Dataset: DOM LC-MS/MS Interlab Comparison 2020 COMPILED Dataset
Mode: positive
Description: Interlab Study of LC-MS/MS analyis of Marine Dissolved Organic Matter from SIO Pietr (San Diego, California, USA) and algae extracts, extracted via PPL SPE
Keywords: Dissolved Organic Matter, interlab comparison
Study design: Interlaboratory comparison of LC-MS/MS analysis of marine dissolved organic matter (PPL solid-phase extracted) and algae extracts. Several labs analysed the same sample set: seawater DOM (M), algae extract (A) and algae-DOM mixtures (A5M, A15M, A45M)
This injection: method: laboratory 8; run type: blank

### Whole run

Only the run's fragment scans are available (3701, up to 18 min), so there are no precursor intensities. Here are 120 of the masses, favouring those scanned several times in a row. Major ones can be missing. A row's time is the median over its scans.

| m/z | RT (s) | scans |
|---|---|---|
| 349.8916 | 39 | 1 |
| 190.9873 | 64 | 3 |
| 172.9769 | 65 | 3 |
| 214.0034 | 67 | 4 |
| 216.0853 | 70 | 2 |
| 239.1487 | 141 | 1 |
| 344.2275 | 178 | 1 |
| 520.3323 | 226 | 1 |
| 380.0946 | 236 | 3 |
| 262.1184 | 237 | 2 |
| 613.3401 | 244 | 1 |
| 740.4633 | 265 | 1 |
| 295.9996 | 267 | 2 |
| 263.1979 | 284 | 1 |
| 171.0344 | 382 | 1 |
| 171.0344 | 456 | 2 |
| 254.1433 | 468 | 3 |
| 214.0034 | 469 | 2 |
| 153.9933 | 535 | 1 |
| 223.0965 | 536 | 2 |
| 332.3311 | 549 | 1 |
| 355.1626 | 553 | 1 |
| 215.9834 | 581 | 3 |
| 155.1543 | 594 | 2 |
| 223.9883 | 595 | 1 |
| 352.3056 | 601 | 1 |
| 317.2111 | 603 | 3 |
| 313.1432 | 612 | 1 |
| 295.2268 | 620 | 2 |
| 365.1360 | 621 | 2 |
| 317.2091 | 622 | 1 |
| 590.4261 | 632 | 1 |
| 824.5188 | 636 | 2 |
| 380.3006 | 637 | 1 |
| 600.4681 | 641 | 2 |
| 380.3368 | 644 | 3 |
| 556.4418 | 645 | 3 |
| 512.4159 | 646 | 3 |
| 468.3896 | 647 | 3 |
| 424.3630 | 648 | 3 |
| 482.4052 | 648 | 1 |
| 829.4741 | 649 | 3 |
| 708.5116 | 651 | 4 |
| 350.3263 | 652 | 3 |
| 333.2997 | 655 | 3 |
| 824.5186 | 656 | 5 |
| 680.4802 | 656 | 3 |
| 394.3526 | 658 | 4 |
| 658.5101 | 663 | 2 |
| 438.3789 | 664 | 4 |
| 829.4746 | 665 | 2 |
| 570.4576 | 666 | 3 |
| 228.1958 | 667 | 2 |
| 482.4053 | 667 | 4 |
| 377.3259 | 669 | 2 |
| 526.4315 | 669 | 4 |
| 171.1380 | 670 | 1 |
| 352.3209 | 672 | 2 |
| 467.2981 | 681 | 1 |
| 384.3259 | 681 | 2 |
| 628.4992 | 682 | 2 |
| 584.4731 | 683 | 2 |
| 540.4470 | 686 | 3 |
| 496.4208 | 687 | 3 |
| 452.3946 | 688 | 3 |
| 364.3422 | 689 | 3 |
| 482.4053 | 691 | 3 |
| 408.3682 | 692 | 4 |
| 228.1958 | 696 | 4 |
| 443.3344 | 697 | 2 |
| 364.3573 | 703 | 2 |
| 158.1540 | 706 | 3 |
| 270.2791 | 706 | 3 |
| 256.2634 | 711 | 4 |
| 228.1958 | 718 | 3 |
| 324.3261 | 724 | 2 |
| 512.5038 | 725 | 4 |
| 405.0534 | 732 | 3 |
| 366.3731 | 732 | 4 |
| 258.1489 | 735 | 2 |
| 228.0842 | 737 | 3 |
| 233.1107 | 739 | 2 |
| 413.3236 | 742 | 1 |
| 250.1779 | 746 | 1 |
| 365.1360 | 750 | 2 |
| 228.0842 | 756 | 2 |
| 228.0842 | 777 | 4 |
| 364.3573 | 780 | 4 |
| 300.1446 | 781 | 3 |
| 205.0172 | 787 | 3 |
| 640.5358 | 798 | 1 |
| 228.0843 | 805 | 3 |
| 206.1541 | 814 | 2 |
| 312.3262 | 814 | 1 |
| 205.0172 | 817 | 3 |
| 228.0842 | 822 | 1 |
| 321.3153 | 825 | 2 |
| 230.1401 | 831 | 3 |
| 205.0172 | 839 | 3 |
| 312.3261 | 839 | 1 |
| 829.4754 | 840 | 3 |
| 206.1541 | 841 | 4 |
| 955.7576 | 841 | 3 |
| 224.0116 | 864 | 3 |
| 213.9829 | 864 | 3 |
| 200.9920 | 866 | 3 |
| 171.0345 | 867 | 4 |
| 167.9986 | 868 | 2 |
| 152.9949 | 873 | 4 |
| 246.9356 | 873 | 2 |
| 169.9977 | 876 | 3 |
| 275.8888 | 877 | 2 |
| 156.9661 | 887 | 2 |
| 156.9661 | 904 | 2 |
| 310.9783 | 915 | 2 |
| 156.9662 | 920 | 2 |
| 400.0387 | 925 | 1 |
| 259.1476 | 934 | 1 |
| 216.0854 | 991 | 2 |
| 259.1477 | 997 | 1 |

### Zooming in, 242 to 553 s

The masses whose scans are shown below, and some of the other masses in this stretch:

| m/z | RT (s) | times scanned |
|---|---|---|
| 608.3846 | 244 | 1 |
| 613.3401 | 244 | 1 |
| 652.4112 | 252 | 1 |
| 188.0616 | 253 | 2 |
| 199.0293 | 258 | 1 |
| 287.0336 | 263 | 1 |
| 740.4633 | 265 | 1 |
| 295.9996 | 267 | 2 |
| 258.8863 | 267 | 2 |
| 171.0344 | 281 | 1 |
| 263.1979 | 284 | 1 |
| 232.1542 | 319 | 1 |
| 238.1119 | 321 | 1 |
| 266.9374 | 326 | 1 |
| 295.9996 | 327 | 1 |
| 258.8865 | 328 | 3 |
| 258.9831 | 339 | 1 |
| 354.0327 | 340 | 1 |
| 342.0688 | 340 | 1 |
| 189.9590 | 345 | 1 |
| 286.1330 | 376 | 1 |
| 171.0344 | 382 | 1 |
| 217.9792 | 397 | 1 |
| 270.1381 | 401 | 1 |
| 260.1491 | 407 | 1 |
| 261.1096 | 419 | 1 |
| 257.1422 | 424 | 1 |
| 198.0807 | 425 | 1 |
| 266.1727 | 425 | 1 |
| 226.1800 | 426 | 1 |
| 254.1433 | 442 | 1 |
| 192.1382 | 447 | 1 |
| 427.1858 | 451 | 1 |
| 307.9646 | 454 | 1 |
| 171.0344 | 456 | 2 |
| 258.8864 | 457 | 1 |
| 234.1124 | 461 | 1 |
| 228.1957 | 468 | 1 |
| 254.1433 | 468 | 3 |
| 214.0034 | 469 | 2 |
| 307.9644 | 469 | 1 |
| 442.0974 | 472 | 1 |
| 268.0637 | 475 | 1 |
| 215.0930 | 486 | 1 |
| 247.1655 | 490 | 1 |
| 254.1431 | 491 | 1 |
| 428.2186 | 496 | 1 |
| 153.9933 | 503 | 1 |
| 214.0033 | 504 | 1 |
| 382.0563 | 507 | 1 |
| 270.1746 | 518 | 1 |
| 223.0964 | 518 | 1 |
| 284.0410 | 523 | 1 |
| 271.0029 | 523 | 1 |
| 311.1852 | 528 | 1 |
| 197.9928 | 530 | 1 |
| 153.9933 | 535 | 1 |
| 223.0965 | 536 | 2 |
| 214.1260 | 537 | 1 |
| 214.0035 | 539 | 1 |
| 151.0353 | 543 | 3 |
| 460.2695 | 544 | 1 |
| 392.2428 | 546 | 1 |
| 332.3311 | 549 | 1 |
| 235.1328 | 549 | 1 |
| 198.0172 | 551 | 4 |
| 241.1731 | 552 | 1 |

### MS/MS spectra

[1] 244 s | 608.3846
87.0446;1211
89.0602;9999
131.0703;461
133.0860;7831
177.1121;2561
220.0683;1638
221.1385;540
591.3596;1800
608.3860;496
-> Tentative: HO-PEG13-OH (C26H54O14, [M+NH4]+), O(CCO)CCOCCOCCOCCOCCOCCOCCOCCOCCOCCOCCOCCO, or a close isomer.
Assigned peaks: 608.3860 = precursor; 221.1385 = C10H21O5+; 177.1121 = C8H17O4+; 133.0860 = C6H13O3+; 89.0602 = C4H9O2+; 87.0446 = C4H7O2+

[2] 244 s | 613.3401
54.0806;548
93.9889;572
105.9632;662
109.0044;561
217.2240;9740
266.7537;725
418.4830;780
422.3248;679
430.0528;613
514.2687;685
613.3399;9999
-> Comes out with scan 1, and together they fit one molecule, C26H54O14, as [M+NH4]+ there and [M+Na]+ here. That would make the ion C26H54NaO14+.

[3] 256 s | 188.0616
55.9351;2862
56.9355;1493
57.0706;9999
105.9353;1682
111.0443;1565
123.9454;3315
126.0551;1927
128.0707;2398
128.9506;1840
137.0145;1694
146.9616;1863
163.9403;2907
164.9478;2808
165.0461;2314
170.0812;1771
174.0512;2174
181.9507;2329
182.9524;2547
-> No confident formula. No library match.

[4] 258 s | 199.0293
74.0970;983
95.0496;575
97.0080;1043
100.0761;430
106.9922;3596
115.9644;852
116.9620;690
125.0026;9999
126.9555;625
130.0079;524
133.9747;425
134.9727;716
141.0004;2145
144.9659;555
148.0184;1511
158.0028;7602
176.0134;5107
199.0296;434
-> No confident formula. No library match.

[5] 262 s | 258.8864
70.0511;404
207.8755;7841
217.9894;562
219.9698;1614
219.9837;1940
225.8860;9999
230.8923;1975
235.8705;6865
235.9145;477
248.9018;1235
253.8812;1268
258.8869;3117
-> Probably not a sample metabolite as such: iron adduct ion, Fe2C4H5NO5+. (p = 0.76)

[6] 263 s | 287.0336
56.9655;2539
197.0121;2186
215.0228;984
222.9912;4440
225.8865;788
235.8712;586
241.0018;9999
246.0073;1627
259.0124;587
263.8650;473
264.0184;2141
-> Likely metal adduct ion. (p = 0.58)

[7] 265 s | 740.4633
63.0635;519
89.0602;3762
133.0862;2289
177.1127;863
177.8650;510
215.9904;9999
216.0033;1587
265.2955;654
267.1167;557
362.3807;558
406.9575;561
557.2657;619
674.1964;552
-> [M+NH4]+ of C32H66O17, probably HO-PEG16-OH, OCCOCCOCCOCCOCCOCCOCCOCCOCCOCCOCCOCCOCCOCCOCCOCCO. (p = 0.71).
Structure candidates for C32H66O17 [M+NH4]+, most likely first: HO-PEG16-OH, OCCOCCOCCOCCOCCOCCOCCOCCOCCOCCOCCOCCOCCOCCOCCOCCO: 0.71; not listed: 0.29
Assigned peaks: 267.1167 = C21H15+; 215.9904 = C7H4O8+•; 177.1127 = C8H17O4+ (*CCOCCOCCOCCO); 133.0862 = C6H13O3+ (*CCOCCOCCO); 89.0602 = C4H9O2+ (*CCOCCO)

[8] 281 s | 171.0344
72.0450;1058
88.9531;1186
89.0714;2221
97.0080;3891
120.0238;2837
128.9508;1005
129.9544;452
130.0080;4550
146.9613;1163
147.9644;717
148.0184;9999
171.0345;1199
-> No confident formula. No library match.

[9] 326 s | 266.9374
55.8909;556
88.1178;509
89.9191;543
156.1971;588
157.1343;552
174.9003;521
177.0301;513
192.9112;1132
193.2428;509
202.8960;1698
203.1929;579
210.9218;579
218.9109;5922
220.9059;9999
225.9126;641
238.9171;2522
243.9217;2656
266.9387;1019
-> Likely inorganic or metal-containing ion. (p = 0.80)

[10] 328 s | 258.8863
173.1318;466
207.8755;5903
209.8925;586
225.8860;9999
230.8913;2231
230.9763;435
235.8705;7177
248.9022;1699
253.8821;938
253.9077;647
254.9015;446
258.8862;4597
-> Probably not a sample metabolite as such: iron adduct ion, Fe2C4H5NO5+. (p = 0.76)

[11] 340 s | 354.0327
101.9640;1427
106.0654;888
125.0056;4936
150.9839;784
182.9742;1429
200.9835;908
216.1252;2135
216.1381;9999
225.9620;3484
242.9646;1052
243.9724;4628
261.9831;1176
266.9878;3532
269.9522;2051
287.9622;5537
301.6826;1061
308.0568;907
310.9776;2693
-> Likely inorganic or metal-containing ion. (p = 0.80)

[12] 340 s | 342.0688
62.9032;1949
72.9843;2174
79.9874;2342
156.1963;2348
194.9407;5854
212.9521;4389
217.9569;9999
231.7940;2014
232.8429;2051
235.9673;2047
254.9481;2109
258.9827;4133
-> Likely inorganic or metal-containing ion. (p = 0.65)

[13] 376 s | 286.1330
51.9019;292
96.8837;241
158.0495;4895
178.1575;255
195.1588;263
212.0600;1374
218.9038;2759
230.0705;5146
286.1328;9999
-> Likely formula C11H19N5O2S ([M+H]+, ion C11H20N5O2S+). (p = 0.92).
Structure candidates for C11H19N5O2S [M+H]+, most likely first: CSc1nc(NCCC(=O)O)nc(NC(C)(C)C)n1 (in silico): 0.06; CNc1nc(NC(C)(C)C)nc(SCCC(=O)O)n1: 0.06; not listed: 0.88
Assigned peaks: 286.1328 = precursor; 230.0705 = C7H12N5O2S+ loss of C4H8; 212.0600 = C7H10N5OS+ loss of C4H10O

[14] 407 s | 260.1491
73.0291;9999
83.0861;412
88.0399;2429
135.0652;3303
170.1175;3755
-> Likely formula C12H21NO5 ([M+H]+, ion C12H22NO5+). (p = 0.97). Likely class: Carboxylic acids and derivatives.
Assigned peaks: 170.1175 = C9H16NO2+ loss of C3H6O3; 135.0652 = C5H11O4+; 88.0399 = C3H6NO2+; 83.0861 = C6H11+; 73.0291 = C3H5O2+

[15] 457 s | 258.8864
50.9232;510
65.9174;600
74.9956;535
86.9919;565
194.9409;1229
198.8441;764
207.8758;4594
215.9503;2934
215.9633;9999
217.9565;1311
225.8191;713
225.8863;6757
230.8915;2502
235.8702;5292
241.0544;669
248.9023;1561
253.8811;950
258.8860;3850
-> Likely inorganic or metal-containing ion. (p = 0.65)

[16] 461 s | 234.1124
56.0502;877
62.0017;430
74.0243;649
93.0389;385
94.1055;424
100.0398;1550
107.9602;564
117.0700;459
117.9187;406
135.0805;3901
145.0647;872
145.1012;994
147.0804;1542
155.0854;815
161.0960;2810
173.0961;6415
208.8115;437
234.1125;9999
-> Likely formula C13H15NO3 ([M+H]+, ion C13H16NO3+). (p = 0.93). Likely class: Phenol ethers.
Assigned peaks: 234.1125 = precursor; 173.0961 = C12H13O+ loss of CH3NO2; 161.0960 = C11H13O+ loss of C2H3NO2; 155.0854 = C12H11+ loss of CH5NO3; 147.0804 = C10H11O+ loss of C3H5NO2; 145.1012 = C11H13+ loss of C2H3NO3; 145.0647 = C10H9O+ loss of C3H7NO2; 135.0805 = C9H11O+ loss of C4H5NO2; 117.0700 = C9H9+; 100.0398 = C4H6NO2+; 74.0243 = C2H4NO2+; 56.0502 = C3H6N+

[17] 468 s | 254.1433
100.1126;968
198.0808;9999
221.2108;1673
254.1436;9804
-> C11H19N5S, seen as [M+H]+; assigned to Irgarol, CSc1nc(NC2CC2)nc(NC(C)(C)C)n1. (p = 0.91). Likely class: Triazines.
Structure candidates for C11H19N5S [M+H]+, most likely first: Irgarol, CSc1nc(NC2CC2)nc(NC(C)(C)C)n1: 0.91; not listed: 0.09
Assigned peaks: 254.1436 = precursor; 198.0808 = C7H12N5S+ (*Nc1nc(NC2CC2)nc(SC)n1); 100.1126 = C6H14N+

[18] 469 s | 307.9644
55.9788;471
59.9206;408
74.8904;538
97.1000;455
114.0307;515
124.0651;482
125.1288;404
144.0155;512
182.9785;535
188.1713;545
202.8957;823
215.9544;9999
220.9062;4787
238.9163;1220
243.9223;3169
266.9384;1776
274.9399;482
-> Likely inorganic or metal-containing ion. (p = 0.65)

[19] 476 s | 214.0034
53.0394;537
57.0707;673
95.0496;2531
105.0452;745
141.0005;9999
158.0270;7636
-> No confident formula. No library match.

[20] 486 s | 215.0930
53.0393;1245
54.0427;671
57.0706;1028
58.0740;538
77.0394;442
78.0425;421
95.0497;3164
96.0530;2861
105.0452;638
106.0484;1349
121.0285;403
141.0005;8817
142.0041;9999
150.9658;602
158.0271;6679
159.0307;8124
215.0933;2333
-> Losses from the precursor: C4H8 to 159.0307, C6H10O5 to 53.0393. No confident formula. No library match.

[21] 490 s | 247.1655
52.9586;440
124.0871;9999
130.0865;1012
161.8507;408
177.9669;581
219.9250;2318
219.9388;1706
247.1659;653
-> The ion at 124.0871 would be the monomer if this is a proton-bound dimer. No confident formula. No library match.

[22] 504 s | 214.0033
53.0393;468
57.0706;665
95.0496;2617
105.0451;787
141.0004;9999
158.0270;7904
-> No confident formula. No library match.

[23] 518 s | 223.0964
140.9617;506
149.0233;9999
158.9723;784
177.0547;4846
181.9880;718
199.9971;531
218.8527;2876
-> C12H14O4, seen as [M+H]+; assigned to Diethyl phthalate, CCOC(=O)c1ccccc1C(=O)OCC. (p = 0.92). Likely class: Benzene and substituted derivatives.
Structure candidates for C12H14O4 [M+H]+, most likely first: Diethyl phthalate, CCOC(=O)c1ccccc1C(=O)OCC: 0.92; not listed: 0.08
Assigned peaks: 177.0547 = C10H9O3+ loss of C2H6O; 149.0233 = C8H5O3+ loss of C4H10O

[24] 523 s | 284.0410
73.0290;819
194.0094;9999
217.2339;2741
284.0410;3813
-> Tentative formulas, best first: C12H14NO3S2+, score 0.82. Top candidate: [M+H]+ of C12H13NO3S2. If C12H14NO3S2+: fragments: 194.0094 C9H8NS2+, 73.0290 C3H5O2+. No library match.

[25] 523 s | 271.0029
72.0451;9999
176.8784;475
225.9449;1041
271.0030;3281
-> Losses from the precursor: C2H7N to 225.9449. Tentative formulas, best first: C11H9Cl2N2O2+, score 0.09. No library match.

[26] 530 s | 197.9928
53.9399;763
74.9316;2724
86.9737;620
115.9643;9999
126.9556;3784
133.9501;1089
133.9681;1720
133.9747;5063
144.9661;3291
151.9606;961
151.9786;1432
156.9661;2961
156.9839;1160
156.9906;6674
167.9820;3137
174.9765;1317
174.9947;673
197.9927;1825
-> Likely inorganic or metal-containing ion. (p = 0.80)

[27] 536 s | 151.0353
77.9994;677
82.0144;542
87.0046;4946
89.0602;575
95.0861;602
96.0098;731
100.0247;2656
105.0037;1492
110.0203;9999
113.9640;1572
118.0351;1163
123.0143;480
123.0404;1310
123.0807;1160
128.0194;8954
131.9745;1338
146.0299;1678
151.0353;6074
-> Probably not a sample metabolite as such: magnesium adduct ion, MgC5H7N2O2+. A better scan would help confirm this. (p = 0.77)

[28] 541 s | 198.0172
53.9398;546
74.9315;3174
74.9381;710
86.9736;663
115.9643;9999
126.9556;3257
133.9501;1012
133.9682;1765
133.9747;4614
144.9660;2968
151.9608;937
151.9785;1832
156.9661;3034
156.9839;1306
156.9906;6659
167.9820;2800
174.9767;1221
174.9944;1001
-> Likely inorganic or metal-containing ion. (p = 0.80)

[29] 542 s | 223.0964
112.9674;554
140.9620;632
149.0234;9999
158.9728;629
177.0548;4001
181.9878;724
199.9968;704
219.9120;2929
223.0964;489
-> C12H14O4, seen as [M+H]+; assigned to Diethyl phthalate, CCOC(=O)c1ccccc1C(=O)OCC. (p = 0.92). Likely class: Benzene and substituted derivatives.
Structure candidates for C12H14O4 [M+H]+, most likely first: Diethyl phthalate, CCOC(=O)c1ccccc1C(=O)OCC: 0.92; not listed: 0.08
Assigned peaks: 223.0964 = precursor; 177.0548 = C10H9O3+ loss of C2H6O; 149.0234 = C8H5O3+ loss of C4H10O

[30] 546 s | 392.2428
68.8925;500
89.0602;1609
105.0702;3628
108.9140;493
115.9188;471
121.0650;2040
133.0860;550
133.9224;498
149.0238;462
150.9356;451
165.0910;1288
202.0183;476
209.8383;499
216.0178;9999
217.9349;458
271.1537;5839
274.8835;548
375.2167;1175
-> Best ion formula, uncertain: C22H34NO5+.

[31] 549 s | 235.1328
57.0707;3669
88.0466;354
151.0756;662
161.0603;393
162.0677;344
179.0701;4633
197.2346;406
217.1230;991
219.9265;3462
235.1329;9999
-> Likely formula C14H18O3 ([M+H]+, ion C14H19O3+). (p = 0.70).
Assigned peaks: 235.1329 = precursor; 217.1230 = C14H17O2+ loss of H2O; 179.0701 = C10H11O3+ loss of C4H8; 161.0603 = C10H9O2+ loss of C4H10O; 151.0756 = C9H11O2+ loss of C5H8O; 57.0707 = C4H9+

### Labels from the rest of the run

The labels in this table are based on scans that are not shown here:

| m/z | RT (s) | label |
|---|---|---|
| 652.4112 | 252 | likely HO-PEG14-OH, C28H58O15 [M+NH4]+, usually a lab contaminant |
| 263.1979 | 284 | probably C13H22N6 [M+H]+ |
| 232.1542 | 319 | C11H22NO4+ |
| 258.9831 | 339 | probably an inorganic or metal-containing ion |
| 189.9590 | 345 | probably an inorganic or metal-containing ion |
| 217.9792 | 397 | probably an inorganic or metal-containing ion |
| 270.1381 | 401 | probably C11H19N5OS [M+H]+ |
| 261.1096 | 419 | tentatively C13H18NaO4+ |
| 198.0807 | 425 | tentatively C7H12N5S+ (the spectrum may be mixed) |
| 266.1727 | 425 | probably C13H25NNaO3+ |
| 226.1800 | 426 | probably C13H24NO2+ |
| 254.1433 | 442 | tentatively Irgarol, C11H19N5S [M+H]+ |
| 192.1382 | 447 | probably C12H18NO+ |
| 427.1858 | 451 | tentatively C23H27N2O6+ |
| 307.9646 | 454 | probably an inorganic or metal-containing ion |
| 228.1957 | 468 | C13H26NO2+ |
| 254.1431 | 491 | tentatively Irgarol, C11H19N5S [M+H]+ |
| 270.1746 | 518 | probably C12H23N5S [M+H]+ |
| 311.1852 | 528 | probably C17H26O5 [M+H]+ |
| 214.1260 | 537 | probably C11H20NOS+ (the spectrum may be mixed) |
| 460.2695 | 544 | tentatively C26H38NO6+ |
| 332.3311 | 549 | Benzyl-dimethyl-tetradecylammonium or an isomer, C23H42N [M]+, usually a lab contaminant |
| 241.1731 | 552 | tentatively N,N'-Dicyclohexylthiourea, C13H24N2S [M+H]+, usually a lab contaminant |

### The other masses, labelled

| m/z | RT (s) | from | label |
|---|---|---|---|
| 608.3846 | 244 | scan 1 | tentatively HO-PEG13-OH or an isomer, C26H54O14 [M+NH4]+, usually a lab contaminant |
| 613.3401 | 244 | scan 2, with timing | probably [M+Na]+ of the molecule that gives 608.3846 (tentatively HO-PEG13-OH or an isomer), usually a lab contaminant |
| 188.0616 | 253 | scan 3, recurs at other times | unassigned (perhaps background, or a peak's tail) |
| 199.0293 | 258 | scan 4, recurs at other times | unassigned (perhaps background, or a peak's tail) |
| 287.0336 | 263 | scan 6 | probably a metal adduct ion |
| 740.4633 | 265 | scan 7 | likely HO-PEG16-OH, C32H66O17 [M+NH4]+, usually a lab contaminant |
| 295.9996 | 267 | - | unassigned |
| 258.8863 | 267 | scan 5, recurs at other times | probably an iron adduct ion (perhaps background, or a peak's tail) |
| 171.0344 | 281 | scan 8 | unassigned |
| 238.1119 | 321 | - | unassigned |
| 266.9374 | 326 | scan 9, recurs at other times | probably an inorganic or metal-containing ion (perhaps background, or a peak's tail) |
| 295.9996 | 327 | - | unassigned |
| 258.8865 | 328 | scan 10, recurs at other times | probably an iron adduct ion (perhaps background, or a peak's tail) |
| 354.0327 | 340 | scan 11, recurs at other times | probably an inorganic or metal-containing ion (perhaps background, or a peak's tail) |
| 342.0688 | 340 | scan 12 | probably an inorganic or metal-containing ion |
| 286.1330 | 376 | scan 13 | probably C11H19N5O2S [M+H]+ |
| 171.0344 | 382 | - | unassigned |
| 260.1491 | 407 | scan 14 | probably C12H21NO5 [M+H]+ |
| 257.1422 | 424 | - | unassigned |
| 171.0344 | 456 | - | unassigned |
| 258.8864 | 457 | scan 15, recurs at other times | probably an inorganic or metal-containing ion (perhaps background, or a peak's tail) |
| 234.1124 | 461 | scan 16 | probably C13H15NO3 [M+H]+ |
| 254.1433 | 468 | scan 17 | Irgarol, C11H19N5S [M+H]+ |
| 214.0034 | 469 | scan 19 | unassigned |
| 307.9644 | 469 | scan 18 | probably an inorganic or metal-containing ion |
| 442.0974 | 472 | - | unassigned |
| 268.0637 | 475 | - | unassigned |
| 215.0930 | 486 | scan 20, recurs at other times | unassigned (perhaps background, or a peak's tail) |
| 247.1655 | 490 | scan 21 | unassigned |
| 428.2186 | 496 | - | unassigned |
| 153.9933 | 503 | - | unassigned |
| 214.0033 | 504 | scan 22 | unassigned |
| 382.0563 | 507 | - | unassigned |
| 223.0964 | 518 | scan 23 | Diethyl phthalate, C12H14O4 [M+H]+, usually a lab contaminant |
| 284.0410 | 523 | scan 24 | unassigned |
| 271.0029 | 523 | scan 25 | unassigned |
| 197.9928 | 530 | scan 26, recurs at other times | probably an inorganic or metal-containing ion (perhaps background, or a peak's tail) |
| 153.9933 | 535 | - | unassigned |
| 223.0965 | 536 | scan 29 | Diethyl phthalate, C12H14O4 [M+H]+, usually a lab contaminant |
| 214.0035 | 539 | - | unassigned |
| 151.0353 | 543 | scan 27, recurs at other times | probably a magnesium adduct ion (perhaps background, or a peak's tail) |
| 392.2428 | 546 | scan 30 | tentatively C22H34NO5+ |
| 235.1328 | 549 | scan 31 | probably C14H18O3 [M+H]+ |
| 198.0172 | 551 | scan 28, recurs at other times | probably an inorganic or metal-containing ion (perhaps background, or a peak's tail) |

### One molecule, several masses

- At 244 s, 2 masses probably come from one molecule, tentatively HO-PEG13-OH or an isomer (C26H54O14), usually a lab contaminant: 608.3846 [M+NH4]+ and 613.3401 [M+Na]+.